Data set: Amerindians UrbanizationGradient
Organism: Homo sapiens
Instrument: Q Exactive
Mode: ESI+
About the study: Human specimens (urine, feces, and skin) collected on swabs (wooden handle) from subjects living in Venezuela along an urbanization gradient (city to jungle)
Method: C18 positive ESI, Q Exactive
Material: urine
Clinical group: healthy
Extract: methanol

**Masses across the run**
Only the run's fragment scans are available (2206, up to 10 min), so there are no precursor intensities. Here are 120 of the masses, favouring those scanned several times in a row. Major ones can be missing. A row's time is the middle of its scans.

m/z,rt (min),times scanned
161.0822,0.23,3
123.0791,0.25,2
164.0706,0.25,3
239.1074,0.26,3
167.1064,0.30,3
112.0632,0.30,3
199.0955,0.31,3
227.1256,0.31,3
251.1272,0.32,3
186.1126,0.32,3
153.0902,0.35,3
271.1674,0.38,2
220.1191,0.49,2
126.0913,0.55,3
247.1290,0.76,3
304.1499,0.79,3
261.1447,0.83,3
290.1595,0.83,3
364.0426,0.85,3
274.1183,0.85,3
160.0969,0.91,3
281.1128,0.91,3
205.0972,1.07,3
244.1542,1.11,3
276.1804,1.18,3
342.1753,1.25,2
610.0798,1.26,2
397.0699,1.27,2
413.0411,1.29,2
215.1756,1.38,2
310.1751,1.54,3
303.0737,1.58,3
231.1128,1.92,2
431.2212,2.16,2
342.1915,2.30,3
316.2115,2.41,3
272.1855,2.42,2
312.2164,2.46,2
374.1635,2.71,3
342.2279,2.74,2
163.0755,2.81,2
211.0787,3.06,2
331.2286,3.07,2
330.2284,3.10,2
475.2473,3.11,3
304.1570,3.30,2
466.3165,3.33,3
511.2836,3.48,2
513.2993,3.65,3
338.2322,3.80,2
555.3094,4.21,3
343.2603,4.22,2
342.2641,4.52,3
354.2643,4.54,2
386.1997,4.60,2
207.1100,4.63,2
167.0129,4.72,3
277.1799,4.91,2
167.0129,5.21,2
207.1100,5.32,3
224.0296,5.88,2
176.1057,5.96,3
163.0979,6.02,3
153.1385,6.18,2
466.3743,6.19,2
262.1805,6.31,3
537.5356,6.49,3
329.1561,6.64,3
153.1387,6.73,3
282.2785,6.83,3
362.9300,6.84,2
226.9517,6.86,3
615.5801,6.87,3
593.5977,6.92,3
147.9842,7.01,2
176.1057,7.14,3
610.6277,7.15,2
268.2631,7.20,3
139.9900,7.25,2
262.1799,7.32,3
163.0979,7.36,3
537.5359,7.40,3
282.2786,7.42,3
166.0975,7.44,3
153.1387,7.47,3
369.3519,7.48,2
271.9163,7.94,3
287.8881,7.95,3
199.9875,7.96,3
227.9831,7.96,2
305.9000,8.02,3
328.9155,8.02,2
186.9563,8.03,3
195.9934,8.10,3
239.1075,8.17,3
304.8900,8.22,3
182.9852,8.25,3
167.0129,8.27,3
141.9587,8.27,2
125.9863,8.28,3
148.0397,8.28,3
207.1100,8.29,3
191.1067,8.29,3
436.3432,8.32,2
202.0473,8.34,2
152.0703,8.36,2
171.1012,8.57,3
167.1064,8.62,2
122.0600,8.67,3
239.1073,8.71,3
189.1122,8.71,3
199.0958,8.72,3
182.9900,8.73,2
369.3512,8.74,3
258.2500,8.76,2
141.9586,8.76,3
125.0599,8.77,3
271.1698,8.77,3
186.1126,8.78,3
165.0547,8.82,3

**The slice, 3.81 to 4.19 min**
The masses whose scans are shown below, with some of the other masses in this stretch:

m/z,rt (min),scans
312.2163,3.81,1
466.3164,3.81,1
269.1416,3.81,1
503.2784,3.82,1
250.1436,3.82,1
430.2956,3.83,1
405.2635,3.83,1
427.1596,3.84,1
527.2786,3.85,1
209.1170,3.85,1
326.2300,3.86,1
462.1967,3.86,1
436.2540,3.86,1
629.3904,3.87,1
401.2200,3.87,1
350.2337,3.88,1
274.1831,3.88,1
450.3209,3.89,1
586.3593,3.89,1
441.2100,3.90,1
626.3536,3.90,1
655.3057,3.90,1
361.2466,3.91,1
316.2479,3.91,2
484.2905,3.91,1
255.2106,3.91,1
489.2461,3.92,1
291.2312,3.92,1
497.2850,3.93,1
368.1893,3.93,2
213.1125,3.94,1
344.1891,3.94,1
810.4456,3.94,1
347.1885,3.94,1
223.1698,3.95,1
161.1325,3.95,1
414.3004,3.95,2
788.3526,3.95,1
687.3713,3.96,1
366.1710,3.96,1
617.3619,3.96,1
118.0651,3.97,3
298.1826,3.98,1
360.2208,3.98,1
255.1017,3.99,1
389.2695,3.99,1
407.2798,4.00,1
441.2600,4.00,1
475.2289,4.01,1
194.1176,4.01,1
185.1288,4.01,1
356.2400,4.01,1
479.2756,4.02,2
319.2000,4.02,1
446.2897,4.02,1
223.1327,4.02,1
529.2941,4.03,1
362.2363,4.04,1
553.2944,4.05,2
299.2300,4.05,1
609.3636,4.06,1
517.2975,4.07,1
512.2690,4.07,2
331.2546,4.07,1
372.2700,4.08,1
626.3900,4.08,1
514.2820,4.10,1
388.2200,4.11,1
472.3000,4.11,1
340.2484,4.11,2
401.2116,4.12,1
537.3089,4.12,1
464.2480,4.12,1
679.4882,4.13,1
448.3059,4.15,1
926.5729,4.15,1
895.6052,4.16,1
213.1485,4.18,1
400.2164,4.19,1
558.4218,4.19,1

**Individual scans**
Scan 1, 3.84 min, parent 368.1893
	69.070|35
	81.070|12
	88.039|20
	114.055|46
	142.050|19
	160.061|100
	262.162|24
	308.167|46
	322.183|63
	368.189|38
C19H30NO4S+; most likely C19H29NO4S as [M+H]+. No structure assigned. (p = 0.75).
Annotated peaks:
- 69.070 = C5H9+
- 81.070 = C6H9+
- 88.039 = C3H6NO2+
- 114.055 = C5H8NO2+
- 142.050 = C6H8NO3+
- 160.061 = C6H10NO4+
- 262.162 = C16H24NS+
- 308.167 = C17H26NO2S+ loss of C2H4O2
- 322.183 = C18H28NO2S+ loss of CH2O2
- 368.189 = C19H30NO4S+ (precursor)

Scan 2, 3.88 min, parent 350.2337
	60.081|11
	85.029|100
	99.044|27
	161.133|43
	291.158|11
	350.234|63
C20H32NO4+; most likely C20H31NO4 as [M+H]+. No structure assigned. (p = 0.75).
Annotated peaks:
- 60.081 = C3H10N+
- 85.029 = C4H5O2+
- 99.044 = C5H7O2+
- 161.133 = C12H17+
- 291.158 = C17H23O4+ loss of C3H9N
- 350.234 = C20H32NO4+ (precursor)
Possible structures for C20H31NO4 [M+H]+ (probability):
- 15% CC(C)Cc1ccc(C(C)C(=O)OC(CC(=O)[O-])C[N+](C)(C)C)cc1 (in silico)
- 85% none of these

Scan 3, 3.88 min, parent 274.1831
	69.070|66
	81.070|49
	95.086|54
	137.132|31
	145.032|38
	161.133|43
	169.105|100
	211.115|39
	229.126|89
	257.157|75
Ion formula C14H28NO2S+; adduct and structure open. (p = 0.93).
Annotated peaks:
- 69.070 = C5H9+
- 81.070 = C6H9+
- 95.086 = C7H11+
- 137.132 = C10H17+
- 145.032 = C6H9O2S+
- 161.133 = C12H17+
- 169.105 = C10H17S+
- 211.115 = C12H19OS+
- 229.126 = C12H21O2S+ loss of C2H7N
- 257.157 = C14H25O2S+ loss of NH3

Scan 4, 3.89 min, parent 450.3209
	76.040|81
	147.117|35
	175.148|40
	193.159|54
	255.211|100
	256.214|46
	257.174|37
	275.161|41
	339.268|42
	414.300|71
[M+H]+ of C26H43NO5; probably Glycoursodeoxycholic acid, CC(CCC(=O)NCC(=O)O)C1CCC2C3C(O)CC4CC(O)CCC4(C)C3CCC12C or a near isomer. (p = 0.77).
Annotated peaks:
- 76.040 = C2H6NO2+
- 147.117 = C11H15+
- 175.148 = C13H19+
- 193.159 = C13H21O+
- 255.211 = C19H27+
- 257.174 = C14H25O4+
- 339.268 = C24H35O+
- 414.300 = C26H40NO3+ loss of 2 H2O

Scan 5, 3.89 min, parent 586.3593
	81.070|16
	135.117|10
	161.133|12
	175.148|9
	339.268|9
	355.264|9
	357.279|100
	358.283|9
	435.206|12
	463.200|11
[M+NH4]+ of C30H48O10; a weak lead is hyodeoxycholate 6-O-(beta-glucuronate), CC(CCC(=O)O)C1CCC2C3CC(OC4OC(C(=O)O)C(O)C(O)C4O)C4CC(O)CCC4(C)C3CCC12C or something close to it. (p = 0.52).
Annotated peaks:
- 81.070 = C6H9+
- 135.117 = C10H15+
- 161.133 = C12H17+
- 175.148 = C13H19+
- 357.279 = C24H37O2+
Possible structures for C30H48O10 [M+NH4]+ (probability):
- 23% hyodeoxycholate 6-O-(beta-glucuronate), CC(CCC(=O)O)C1CCC2C3CC(OC4OC(C(=O)O)C(O)C(O)C4O)C4CC(O)CCC4(C)C3CCC12C
- 10% chenodeoxycholoyl-24-O-(beta-glucuronate), CC(CCC(=O)OC1OC(C(=O)O)C(O)C(O)C1O)C1CCC2C3C(O)CC4CC(O)CCC4(C)C3CCC12C
- 6% hyodeoxycholoyl-24-O-(beta-glucuronate), CC(CCC(=O)OC1OC(C(=O)O)C(O)C(O)C1O)C1CCC2C3CC(O)C4CC(O)CCC4(C)C3CCC12C
- 6% deoxycholic acid 3-glucuronide, CC(CCC(=O)O)C1CCC2C3CCC4CC(OC5OC(C(=O)O)C(O)C(O)C5O)CCC4(C)C3CC(O)C12C
- 55% none of these

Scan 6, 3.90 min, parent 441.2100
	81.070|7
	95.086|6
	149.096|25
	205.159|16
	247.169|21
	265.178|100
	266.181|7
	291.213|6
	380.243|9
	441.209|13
Losses from the precursor: C6H8O6 to 265.178. By mass alone: 95.086 C7H11+, 81.070 C6H9+.

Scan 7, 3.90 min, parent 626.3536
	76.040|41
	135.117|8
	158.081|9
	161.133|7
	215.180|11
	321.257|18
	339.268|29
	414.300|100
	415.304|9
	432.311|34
C32H52NO11+; most likely C32H51NO11 as [M+H]+. No structure assigned. (p = 0.97).
Annotated peaks:
- 76.040 = C2H6NO2+
- 135.117 = C10H15+
- 158.081 = C7H12NO3+
- 161.133 = C12H17+
- 215.180 = C16H23+
- 321.257 = C24H33+
- 339.268 = C24H35O+
- 414.300 = C26H40NO3+
- 432.311 = C26H42NO4+
Possible structures for C32H51NO11 [M+H]+ (probability):
- 17% Glycochenodeoxycholic acid 3-glucuronide, CC(CCC(=O)NCC(=O)O)C1CCC2C3C(O)CC4CC(OC5OC(C(=O)O)C(O)C(O)C5O)CCC4(C)C3CCC12C
- 12% CC(CCC(=O)NCC(=O)O)C1CCC2C3CCC4CC(OC5OC(C(=O)O)C(O)C(O)C5O)CCC4(C)C3CC(O)C12C (in silico)
- 71% none of these

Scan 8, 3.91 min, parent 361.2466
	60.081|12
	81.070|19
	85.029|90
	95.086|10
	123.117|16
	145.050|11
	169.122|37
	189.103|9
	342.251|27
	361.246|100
By mass alone: 123.117 C9H15+, 95.086 C7H11+, 85.029 C4H5O2+, 81.070 C6H9+, 60.081 C3H10N+. Commonly read as 85.029 (the acylcarnitine marker), though other structures fit.

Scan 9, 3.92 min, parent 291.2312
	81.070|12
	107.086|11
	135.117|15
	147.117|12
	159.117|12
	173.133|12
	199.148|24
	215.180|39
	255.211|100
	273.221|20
Ion formula C19H31O2+; adduct and structure open. (p = 1.00).
Annotated peaks:
- 81.070 = C6H9+
- 107.086 = C8H11+
- 135.117 = C10H15+
- 147.117 = C11H15+
- 159.117 = C12H15+
- 173.133 = C13H17+
- 215.180 = C16H23+ loss of C3H8O2
- 255.211 = C19H27+ loss of 2 H2O
- 273.221 = C19H29O+ loss of H2O

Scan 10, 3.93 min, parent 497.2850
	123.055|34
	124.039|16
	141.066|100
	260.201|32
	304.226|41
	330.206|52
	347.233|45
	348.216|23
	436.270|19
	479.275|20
Ion formula C25H41N2O8+; adduct and structure open. (p = 0.93).
Annotated peaks:
- 123.055 = C6H7N2O+
- 124.039 = C6H6NO2+
- 141.066 = C6H9N2O2+
- 260.201 = C17H26NO+
- 304.226 = C19H30NO2+
- 330.206 = C20H28NO3+
- 347.233 = C20H31N2O3+
- 348.216 = C20H30NO4+
- 436.270 = C24H38NO6+ loss of CH3NO2
- 479.275 = C25H39N2O7+ loss of H2O

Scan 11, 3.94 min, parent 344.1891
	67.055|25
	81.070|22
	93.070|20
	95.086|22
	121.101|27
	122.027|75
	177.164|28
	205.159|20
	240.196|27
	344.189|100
Ion formula C17H30NO4S+; adduct and structure open. (p = 0.93). Class: Carboxylic acids and derivatives.
Annotated peaks:
- 67.055 = C5H7+
- 81.070 = C6H9+
- 93.070 = C7H9+
- 95.086 = C7H11+
- 121.101 = C9H13+
- 122.027 = C3H8NO2S+
- 177.164 = C13H21+
- 205.159 = C14H21O+
- 240.196 = C14H26NO2+
- 344.189 = C17H30NO4S+ (precursor)

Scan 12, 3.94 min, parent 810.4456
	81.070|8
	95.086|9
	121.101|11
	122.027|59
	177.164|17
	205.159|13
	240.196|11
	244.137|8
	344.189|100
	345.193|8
By mass alone: 121.101 C9H13+, 95.086 C7H11+, 81.070 C6H9+.

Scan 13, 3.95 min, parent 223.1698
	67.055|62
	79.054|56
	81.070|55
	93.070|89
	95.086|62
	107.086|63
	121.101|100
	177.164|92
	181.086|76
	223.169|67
Ion formula C14H23O2+; adduct and structure open. (p = 1.00).
Annotated peaks:
- 67.055 = C5H7+
- 79.054 = C6H7+
- 81.070 = C6H9+
- 93.070 = C7H9+
- 95.086 = C7H11+
- 107.086 = C8H11+
- 121.101 = C9H13+
- 177.164 = C13H21+ loss of CH2O2
- 223.169 = C14H23O2+ (precursor)

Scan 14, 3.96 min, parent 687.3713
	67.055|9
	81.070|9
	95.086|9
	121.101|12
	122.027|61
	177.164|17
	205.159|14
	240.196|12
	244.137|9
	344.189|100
The ion at 344.189 would be the monomer if this is a proton-bound dimer. By mass alone: 121.101 C9H13+, 95.086 C7H11+, 81.070 C6H9+, 67.055 C5H7+.

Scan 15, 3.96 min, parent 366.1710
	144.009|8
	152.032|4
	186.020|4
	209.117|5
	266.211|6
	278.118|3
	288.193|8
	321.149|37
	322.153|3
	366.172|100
Ion formula C17H29NNaO4S+; adduct and structure open. Another ion of the same compound would help confirm this. (p = 0.91).
Annotated peaks:
- 152.032 = C5H7NNaO3+
- 186.020 = C5H9NNaO3S+
- 209.117 = C12H17O3+
- 266.211 = C16H28NO2+ loss of CHNaO2S
- 278.118 = C13H21NNaO2S+ loss of C4H8O2
- 288.193 = C16H27NNaO2+ loss of CH2O2S
- 321.149 = C16H26NaO3S+ loss of CH3NO
- 366.172 = C17H29NNaO4S+ (precursor)

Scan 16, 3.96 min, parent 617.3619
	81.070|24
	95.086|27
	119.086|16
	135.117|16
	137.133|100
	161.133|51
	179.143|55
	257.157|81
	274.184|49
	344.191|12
Ion formula probably C34H53N2O6S+. (p = 0.53).
Annotated peaks:
- 81.070 = C6H9+
- 95.086 = C7H11+
- 119.086 = C9H11+
- 135.117 = C10H15+
- 137.133 = C10H17+
- 161.133 = C12H17+
- 179.143 = C12H19O+
- 257.157 = C14H25O2S+
- 274.184 = C14H28NO2S+
- 344.191 = C17H30NO4S+

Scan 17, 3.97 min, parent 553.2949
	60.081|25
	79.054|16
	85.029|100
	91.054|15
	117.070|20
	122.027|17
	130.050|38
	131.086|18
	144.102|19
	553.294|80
By mass alone: 144.102 C7H14NO2+, 131.086 C10H11+, 130.050 C5H8NO3+, 117.070 C9H9+, 91.054 C7H7+, 85.029 C4H5O2+, 79.054 C6H7+, 60.081 C3H10N+. Commonly read as 91.054 (benzyl or tropylium), 85.029 (the acylcarnitine marker), though other structures fit. Ranked ion formulas (unconfirmed): C28H45N2O7S+, score 0.11.

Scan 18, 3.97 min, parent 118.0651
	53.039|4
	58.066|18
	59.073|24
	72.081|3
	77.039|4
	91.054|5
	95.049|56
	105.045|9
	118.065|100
Ion formula C8H8N+; adduct and structure open.

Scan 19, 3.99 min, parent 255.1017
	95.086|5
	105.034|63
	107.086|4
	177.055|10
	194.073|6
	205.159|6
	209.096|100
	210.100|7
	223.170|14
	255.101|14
Likely Ketoprofen, CC(C(=O)O)c1cccc(C(=O)c2ccccc2)c1 (C16H14O3, [M+H]+). (p = 0.71).
Annotated peaks:
- 105.034 = C7H5O+ benzoyl
- 107.086 = C8H11+
- 177.055 = C10H9O3+ loss of C6H6
- 209.096 = C15H13O+ loss of CH2O2
- 255.101 = C16H15O3+ (precursor)
Possible structures for C16H14O3 [M+H]+ (probability):
- 71% Ketoprofen, CC(C(=O)O)c1cccc(C(=O)c2ccccc2)c1
- 29% none of these

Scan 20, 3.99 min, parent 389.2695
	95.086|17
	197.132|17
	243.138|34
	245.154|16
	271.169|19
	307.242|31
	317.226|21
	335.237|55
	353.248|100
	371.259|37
Ion formula C24H37O4+; adduct and structure open. (p = 1.00).
Annotated peaks:
- 95.086 = C7H11+
- 197.132 = C15H17+
- 243.138 = C16H19O2+
- 245.154 = C16H21O2+
- 271.169 = C18H23O2+
- 307.242 = C23H31+
- 317.226 = C24H29+
- 335.237 = C24H31O+ loss of 3 H2O
- 353.248 = C24H33O2+ loss of 2 H2O
- 371.259 = C24H35O3+ loss of H2O

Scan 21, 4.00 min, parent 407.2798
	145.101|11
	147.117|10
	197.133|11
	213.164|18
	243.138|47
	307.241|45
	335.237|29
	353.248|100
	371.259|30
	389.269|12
[M+H]+ of 3-alpha-7-beta-12-keto (C24H38O5); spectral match. CC(CCC(=O)O)C1CCC2C3C(O)CC4CC(O)CCC4(C)C3CC(=O)C12C A positional isomer or stereoisomer could give the same spectrum.
Annotated peaks:
- 145.101 = C11H13+
- 147.117 = C11H15+
- 197.133 = C15H17+
- 213.164 = C16H21+
- 307.241 = C23H31+
- 335.237 = C24H31O+
- 353.248 = C24H33O2+ loss of 3 H2O
- 371.259 = C24H35O3+ loss of 2 H2O
- 389.269 = C24H37O4+ loss of H2O

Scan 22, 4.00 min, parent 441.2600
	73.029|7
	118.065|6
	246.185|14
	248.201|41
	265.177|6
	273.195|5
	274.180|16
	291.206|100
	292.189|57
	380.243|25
Ion formula probably C22H37N2O7+. (p = 0.55).
Annotated peaks:
- 73.029 = C3H5O2+
- 118.065 = C8H8N+
- 246.185 = C16H24NO+
- 248.201 = C16H26NO+
- 265.177 = C11H25N2O5+
- 273.195 = C17H25N2O+
- 274.180 = C17H24NO2+
- 291.206 = C17H27N2O2+
- 380.243 = C21H34NO5+ loss of CH3NO2

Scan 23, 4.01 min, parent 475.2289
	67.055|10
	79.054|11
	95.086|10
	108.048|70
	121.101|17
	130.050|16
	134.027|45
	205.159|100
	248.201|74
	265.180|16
By mass alone: 130.050 C5H8NO3+, 121.101 C9H13+, 95.086 C7H11+, 79.054 C6H7+, 67.055 C5H7+.

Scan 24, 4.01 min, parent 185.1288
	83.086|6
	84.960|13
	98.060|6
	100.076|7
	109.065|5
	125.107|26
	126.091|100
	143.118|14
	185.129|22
[M+H]+ of C9H16N2O2; a weak lead is N-[3-(2-oxopyrrolidin-1-yl)propyl]acetamide, CC(=O)NCCCN1CCCC1=O or something close to it. (p = 0.52).
Annotated peaks:
- 83.086 = C6H11+
- 98.060 = C5H8NO+ loss of C4H9NO
- 100.076 = C5H10NO+ loss of C4H7NO
- 109.065 = C7H9O+ loss of C2H8N2O
- 125.107 = C7H13N2+ loss of C2H4O2
- 126.091 = C7H12NO+ loss of C2H5NO
- 143.118 = C7H15N2O+ loss of C2H2O
- 185.129 = C9H17N2O2+ (precursor)
Possible structures for C9H16N2O2 [M+H]+ (probability):
- 46% N-[3-(2-oxopyrrolidin-1-yl)propyl]acetamide, CC(=O)NCCCN1CCCC1=O
- 54% none of these

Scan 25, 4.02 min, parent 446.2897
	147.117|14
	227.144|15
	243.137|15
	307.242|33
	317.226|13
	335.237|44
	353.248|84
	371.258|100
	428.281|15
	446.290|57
Ion formula C26H40NO5+; adduct and structure open. (p = 1.00).
Annotated peaks:
- 147.117 = C11H15+
- 227.144 = C16H19O+
- 243.137 = C16H19O2+
- 307.242 = C23H31+
- 317.226 = C24H29+
- 335.237 = C24H31O+
- 353.248 = C24H33O2+ loss of C2H7NO3
- 371.258 = C24H35O3+ loss of C2H5NO2
- 428.281 = C26H38NO4+ loss of H2O
- 446.290 = C26H40NO5+ (precursor)
Possible structures for C26H39NO5 [M+H]+ (probability):
- 8% CC(CCC(=O)NCC(=O)O)C1CCC2C3CCC4CC(O)CCC4(C)C3=CC(=O)C12C (in silico)
- 3% CC(CCC(=O)NCC(=O)O)C1CCC2C3C(=O)C=C4CC(O)CCC4(C)C3CCC12C
- 89% none of these

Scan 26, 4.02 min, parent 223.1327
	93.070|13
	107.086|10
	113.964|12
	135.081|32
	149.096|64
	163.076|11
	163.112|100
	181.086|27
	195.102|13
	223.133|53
Ion formula C13H19O3+; adduct and structure open. (p = 1.00).
Annotated peaks:
- 93.070 = C7H9+
- 107.086 = C8H11+
- 135.081 = C9H11O+ loss of C4H8O2
- 149.096 = C10H13O+ loss of C3H6O2
- 163.076 = C10H11O2+ loss of C3H8O
- 163.112 = C11H15O+ loss of C2H4O2
- 181.086 = C10H13O3+ loss of C3H6
- 195.102 = C11H15O3+ loss of C2H4
- 223.133 = C13H19O3+ (precursor)

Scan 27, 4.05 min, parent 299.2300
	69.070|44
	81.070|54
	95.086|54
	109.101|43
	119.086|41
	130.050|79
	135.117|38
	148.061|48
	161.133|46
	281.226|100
By mass alone: 95.086 C7H11+, 81.070 C6H9+, 69.070 C5H9+.

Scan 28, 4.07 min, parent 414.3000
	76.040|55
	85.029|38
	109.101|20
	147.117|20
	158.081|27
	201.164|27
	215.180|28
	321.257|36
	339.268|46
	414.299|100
Appears at about the same time as scan 4, and together they fit one molecule, C26H43NO5, as [M+H]+ there and [M+H-2H2O]+ here. So this ion is probably C26H40NO3+.
Annotated peaks:
- 76.040 = C2H6NO2+
- 85.029 = C4H5O2+
- 109.101 = C8H13+
- 147.117 = C11H15+
- 158.081 = C7H12NO3+
- 201.164 = C15H21+
- 215.180 = C16H23+
- 321.257 = C24H33+ loss of C2H7NO3
- 339.268 = C24H35O+ loss of C2H5NO2
- 414.299 = C26H40NO3+ (precursor)

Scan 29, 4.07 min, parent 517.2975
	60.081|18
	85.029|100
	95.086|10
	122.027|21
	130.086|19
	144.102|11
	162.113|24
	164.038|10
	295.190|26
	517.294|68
Ion formula probably C25H45N2O7S+. (p = 0.69).
Annotated peaks:
- 60.081 = C3H10N+
- 85.029 = C4H5O2+
- 95.086 = C7H11+
- 122.027 = C3H8NO2S+
- 130.086 = C6H12NO2+
- 144.102 = C7H14NO2+
- 162.113 = C7H16NO3+
- 164.038 = C5H10NO3S+
- 295.190 = C17H27O4+
- 517.294 = C25H45N2O7S+ (precursor)

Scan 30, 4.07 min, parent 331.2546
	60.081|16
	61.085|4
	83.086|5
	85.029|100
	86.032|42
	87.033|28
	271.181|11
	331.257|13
By mass alone: 85.029 C4H5O2+, 83.086 C6H11+, 60.081 C3H10N+. Commonly read as 85.029 (the acylcarnitine marker), though other structures fit.

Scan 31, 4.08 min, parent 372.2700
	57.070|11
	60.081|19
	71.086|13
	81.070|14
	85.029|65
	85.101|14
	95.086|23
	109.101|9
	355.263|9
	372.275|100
By mass alone: 109.101 C8H13+, 95.086 C7H11+, 85.101 C6H13+, 85.029 C4H5O2+, 81.070 C6H9+, 71.086 C5H11+, 60.081 C3H10N+, 57.070 C4H9+. Commonly read as 85.029 (the acylcarnitine marker), though other structures fit.

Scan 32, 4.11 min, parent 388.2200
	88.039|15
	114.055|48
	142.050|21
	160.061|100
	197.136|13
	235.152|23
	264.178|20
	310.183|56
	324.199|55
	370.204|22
By mass alone: 142.050 C6H8NO3+, 114.055 C5H8NO2+, 88.039 C3H6NO2+.

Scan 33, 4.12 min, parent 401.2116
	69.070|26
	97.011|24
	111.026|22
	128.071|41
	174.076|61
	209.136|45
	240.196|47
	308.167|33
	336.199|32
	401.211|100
Ion formula probably C19H33N2O5S+. This scan alone may not settle the call. (p = 0.85).
Annotated peaks:
- 69.070 = C5H9+
- 97.011 = C5H5S+
- 111.026 = C6H7S+
- 128.071 = C6H10NO2+
- 174.076 = C7H12NO4+
- 209.136 = C13H21S+
- 240.196 = C14H26NO2+
- 308.167 = C17H26NO2S+ loss of C2H7NO3
- 401.211 = C19H33N2O5S+ (precursor)

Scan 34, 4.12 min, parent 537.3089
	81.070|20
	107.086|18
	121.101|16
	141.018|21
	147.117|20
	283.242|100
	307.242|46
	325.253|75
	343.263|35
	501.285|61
Ion formula probably C29H45O9+. (p = 0.70). Class: Steroids and steroid derivatives.
Annotated peaks:
- 81.070 = C6H9+
- 107.086 = C8H11+
- 121.101 = C9H13+
- 141.018 = C6H5O4+
- 147.117 = C11H15+
- 283.242 = C21H31+
- 307.242 = C23H31+
- 325.253 = C23H33O+
- 343.263 = C23H35O2+
- 501.285 = C29H41O7+ loss of 2 H2O

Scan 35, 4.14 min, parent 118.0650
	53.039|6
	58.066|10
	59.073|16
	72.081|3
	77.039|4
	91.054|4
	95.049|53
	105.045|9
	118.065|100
Ion formula probably C8H8N+.

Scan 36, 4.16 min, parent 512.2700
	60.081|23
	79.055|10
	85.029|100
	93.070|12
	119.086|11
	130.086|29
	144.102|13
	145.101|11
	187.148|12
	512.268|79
Ion formula probably C26H42NO7S+. This scan alone may not settle the call. (p = 0.65).
Annotated peaks:
- 60.081 = C3H10N+
- 79.055 = C6H7+
- 85.029 = C4H5O2+
- 93.070 = C7H9+
- 119.086 = C9H11+
- 130.086 = C6H12NO2+
- 144.102 = C7H14NO2+
- 145.101 = C11H13+
- 187.148 = C14H19+
- 512.268 = C26H42NO7S+ (precursor)
Possible structures (probability):
- 14% CC(CCC(=O)NCC(=O)O)C1CCC2C3CC=C4CC(OS(=O)(=O)O)CCC4(C)C3CCC12C as [M+H]+
- 3% CC(CCC(=O)NCC(=O)O)C1CCC2C3C(O)CC4CC(OS(=O)(=O)O)CCC4(C)C3CCC12C as [M+H-H2O]+
- 83% none of these

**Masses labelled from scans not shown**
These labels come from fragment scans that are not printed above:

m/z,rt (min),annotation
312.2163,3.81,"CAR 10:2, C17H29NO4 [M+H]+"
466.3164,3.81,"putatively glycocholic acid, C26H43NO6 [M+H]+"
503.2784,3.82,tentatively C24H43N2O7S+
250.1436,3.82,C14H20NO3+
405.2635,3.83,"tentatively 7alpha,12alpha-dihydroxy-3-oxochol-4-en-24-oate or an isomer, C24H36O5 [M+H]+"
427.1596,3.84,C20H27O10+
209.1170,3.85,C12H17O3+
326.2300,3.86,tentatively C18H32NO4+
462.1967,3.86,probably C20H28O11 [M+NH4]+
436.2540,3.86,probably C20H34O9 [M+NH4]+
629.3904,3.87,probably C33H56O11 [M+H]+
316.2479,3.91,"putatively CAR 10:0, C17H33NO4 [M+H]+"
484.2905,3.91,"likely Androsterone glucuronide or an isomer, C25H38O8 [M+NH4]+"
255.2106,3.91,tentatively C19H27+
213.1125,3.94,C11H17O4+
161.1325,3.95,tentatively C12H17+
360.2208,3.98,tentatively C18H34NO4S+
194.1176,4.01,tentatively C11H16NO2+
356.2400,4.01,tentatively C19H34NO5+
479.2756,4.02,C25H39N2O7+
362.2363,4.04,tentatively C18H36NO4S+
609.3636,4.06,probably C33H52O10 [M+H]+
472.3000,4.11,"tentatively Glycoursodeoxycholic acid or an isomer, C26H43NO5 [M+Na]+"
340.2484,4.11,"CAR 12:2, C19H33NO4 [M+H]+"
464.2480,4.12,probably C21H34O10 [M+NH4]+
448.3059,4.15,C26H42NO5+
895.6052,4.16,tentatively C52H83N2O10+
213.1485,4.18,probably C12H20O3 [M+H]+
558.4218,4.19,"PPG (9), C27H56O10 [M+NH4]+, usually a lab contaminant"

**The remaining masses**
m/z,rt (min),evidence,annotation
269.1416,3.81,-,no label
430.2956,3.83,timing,probably [M+H-2H2O]+ of the molecule that gives 466.3164 (putatively glycocholic acid)
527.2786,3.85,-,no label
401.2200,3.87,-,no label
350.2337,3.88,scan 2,probably C20H31NO4 [M+H]+
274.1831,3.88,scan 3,C14H28NO2S+
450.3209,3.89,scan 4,"likely Glycoursodeoxycholic acid or an isomer, C26H43NO5 [M+H]+"
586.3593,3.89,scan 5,"tentatively hyodeoxycholate 6-O-(beta-glucuronate) or an isomer, C30H48O10 [M+NH4]+"
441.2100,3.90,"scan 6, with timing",probably [M+Na]+ of the molecule that gives 436.2540 (C20H34O9)
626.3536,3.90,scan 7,probably C32H51NO11 [M+H]+
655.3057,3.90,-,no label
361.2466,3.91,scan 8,no label
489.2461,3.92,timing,probably [M+Na]+ of the molecule that gives 484.2905 (likely Androsterone glucuronide or an isomer)
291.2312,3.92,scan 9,C19H31O2+
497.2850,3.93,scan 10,C25H41N2O8+
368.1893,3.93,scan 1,probably C19H29NO4S [M+H]+
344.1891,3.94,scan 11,C17H30NO4S+
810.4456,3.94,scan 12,no label
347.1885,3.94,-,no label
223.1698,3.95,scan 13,C14H23O2+
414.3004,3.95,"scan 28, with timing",probably [M+H-2H2O]+ of the molecule that gives 450.3209 (likely Glycoursodeoxycholic acid or an isomer)
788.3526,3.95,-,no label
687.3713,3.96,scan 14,no label
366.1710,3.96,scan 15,probably C17H29NNaO4S+
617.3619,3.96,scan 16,tentatively C34H53N2O6S+
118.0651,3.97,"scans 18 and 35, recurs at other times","probably C8H8N+ (perhaps background, or a peak's tail)"
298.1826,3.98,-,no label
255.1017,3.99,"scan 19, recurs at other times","likely Ketoprofen, C16H14O3 [M+H]+ (perhaps background, or a peak's tail)"
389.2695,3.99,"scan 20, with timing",probably [M+H-H2O]+ of the molecule that gives 407.2798 (putatively 3-alpha-7-beta-12-keto)
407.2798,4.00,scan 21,"putatively 3-alpha-7-beta-12-keto, C24H38O5 [M+H]+"
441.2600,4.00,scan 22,tentatively C22H37N2O7+
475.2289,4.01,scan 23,no label
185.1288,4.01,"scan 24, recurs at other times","tentatively N-[3-(2-oxopyrrolidin-1-yl)propyl]acetamide or an isomer, C9H16N2O2 [M+H]+ (perhaps background, or a peak's tail)"
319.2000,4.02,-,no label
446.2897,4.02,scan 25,C26H40NO5+
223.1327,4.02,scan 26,C13H19O3+
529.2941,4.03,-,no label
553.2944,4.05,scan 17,no label
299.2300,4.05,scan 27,no label
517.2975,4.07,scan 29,tentatively C25H45N2O7S+
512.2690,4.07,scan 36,tentatively C26H42NO7S+
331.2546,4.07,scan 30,no label
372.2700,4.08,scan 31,no label
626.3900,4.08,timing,probably [M+NH4]+ of the molecule that gives 609.3636 (C33H52O10)
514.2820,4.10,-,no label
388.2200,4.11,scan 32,no label
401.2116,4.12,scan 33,tentatively C19H33N2O5S+
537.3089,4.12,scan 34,tentatively C29H45O9+
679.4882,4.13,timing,probably [2M+H]+ of the molecule that gives 340.2484 (CAR 12:2)
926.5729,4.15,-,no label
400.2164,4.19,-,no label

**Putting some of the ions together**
- At 3.81 min, 2 masses probably come from one molecule, putatively glycocholic acid (C26H43NO6): 466.3164 [M+H]+ and 430.2956 [M+H-2H2O]+.
- At 3.86 min, 2 masses probably come from one molecule, C20H34O9: 436.2540 [M+NH4]+ and 441.2100 [M+Na]+.
- At 3.89 min, 2 masses probably come from one molecule, likely Glycoursodeoxycholic acid or an isomer (C26H43NO5): 450.3209 [M+H]+ and 414.3004 [M+H-2H2O]+.
- At 3.91 min, 2 masses probably come from one molecule, likely Androsterone glucuronide or an isomer (C25H38O8): 484.2905 [M+NH4]+ and 489.2461 [M+Na]+.
- At 4.00 min, 2 masses probably come from one molecule, putatively 3-alpha-7-beta-12-keto (C24H38O5): 407.2798 [M+H]+ and 389.2695 [M+H-H2O]+.
- At 4.06 min, 2 masses probably come from one molecule, C33H52O10: 609.3636 [M+H]+ and 626.3900 [M+NH4]+.
- At 4.11 min, 2 masses probably come from one molecule, CAR 12:2 (C19H33NO4): 340.2484 [M+H]+ and 679.4882 [2M+H]+.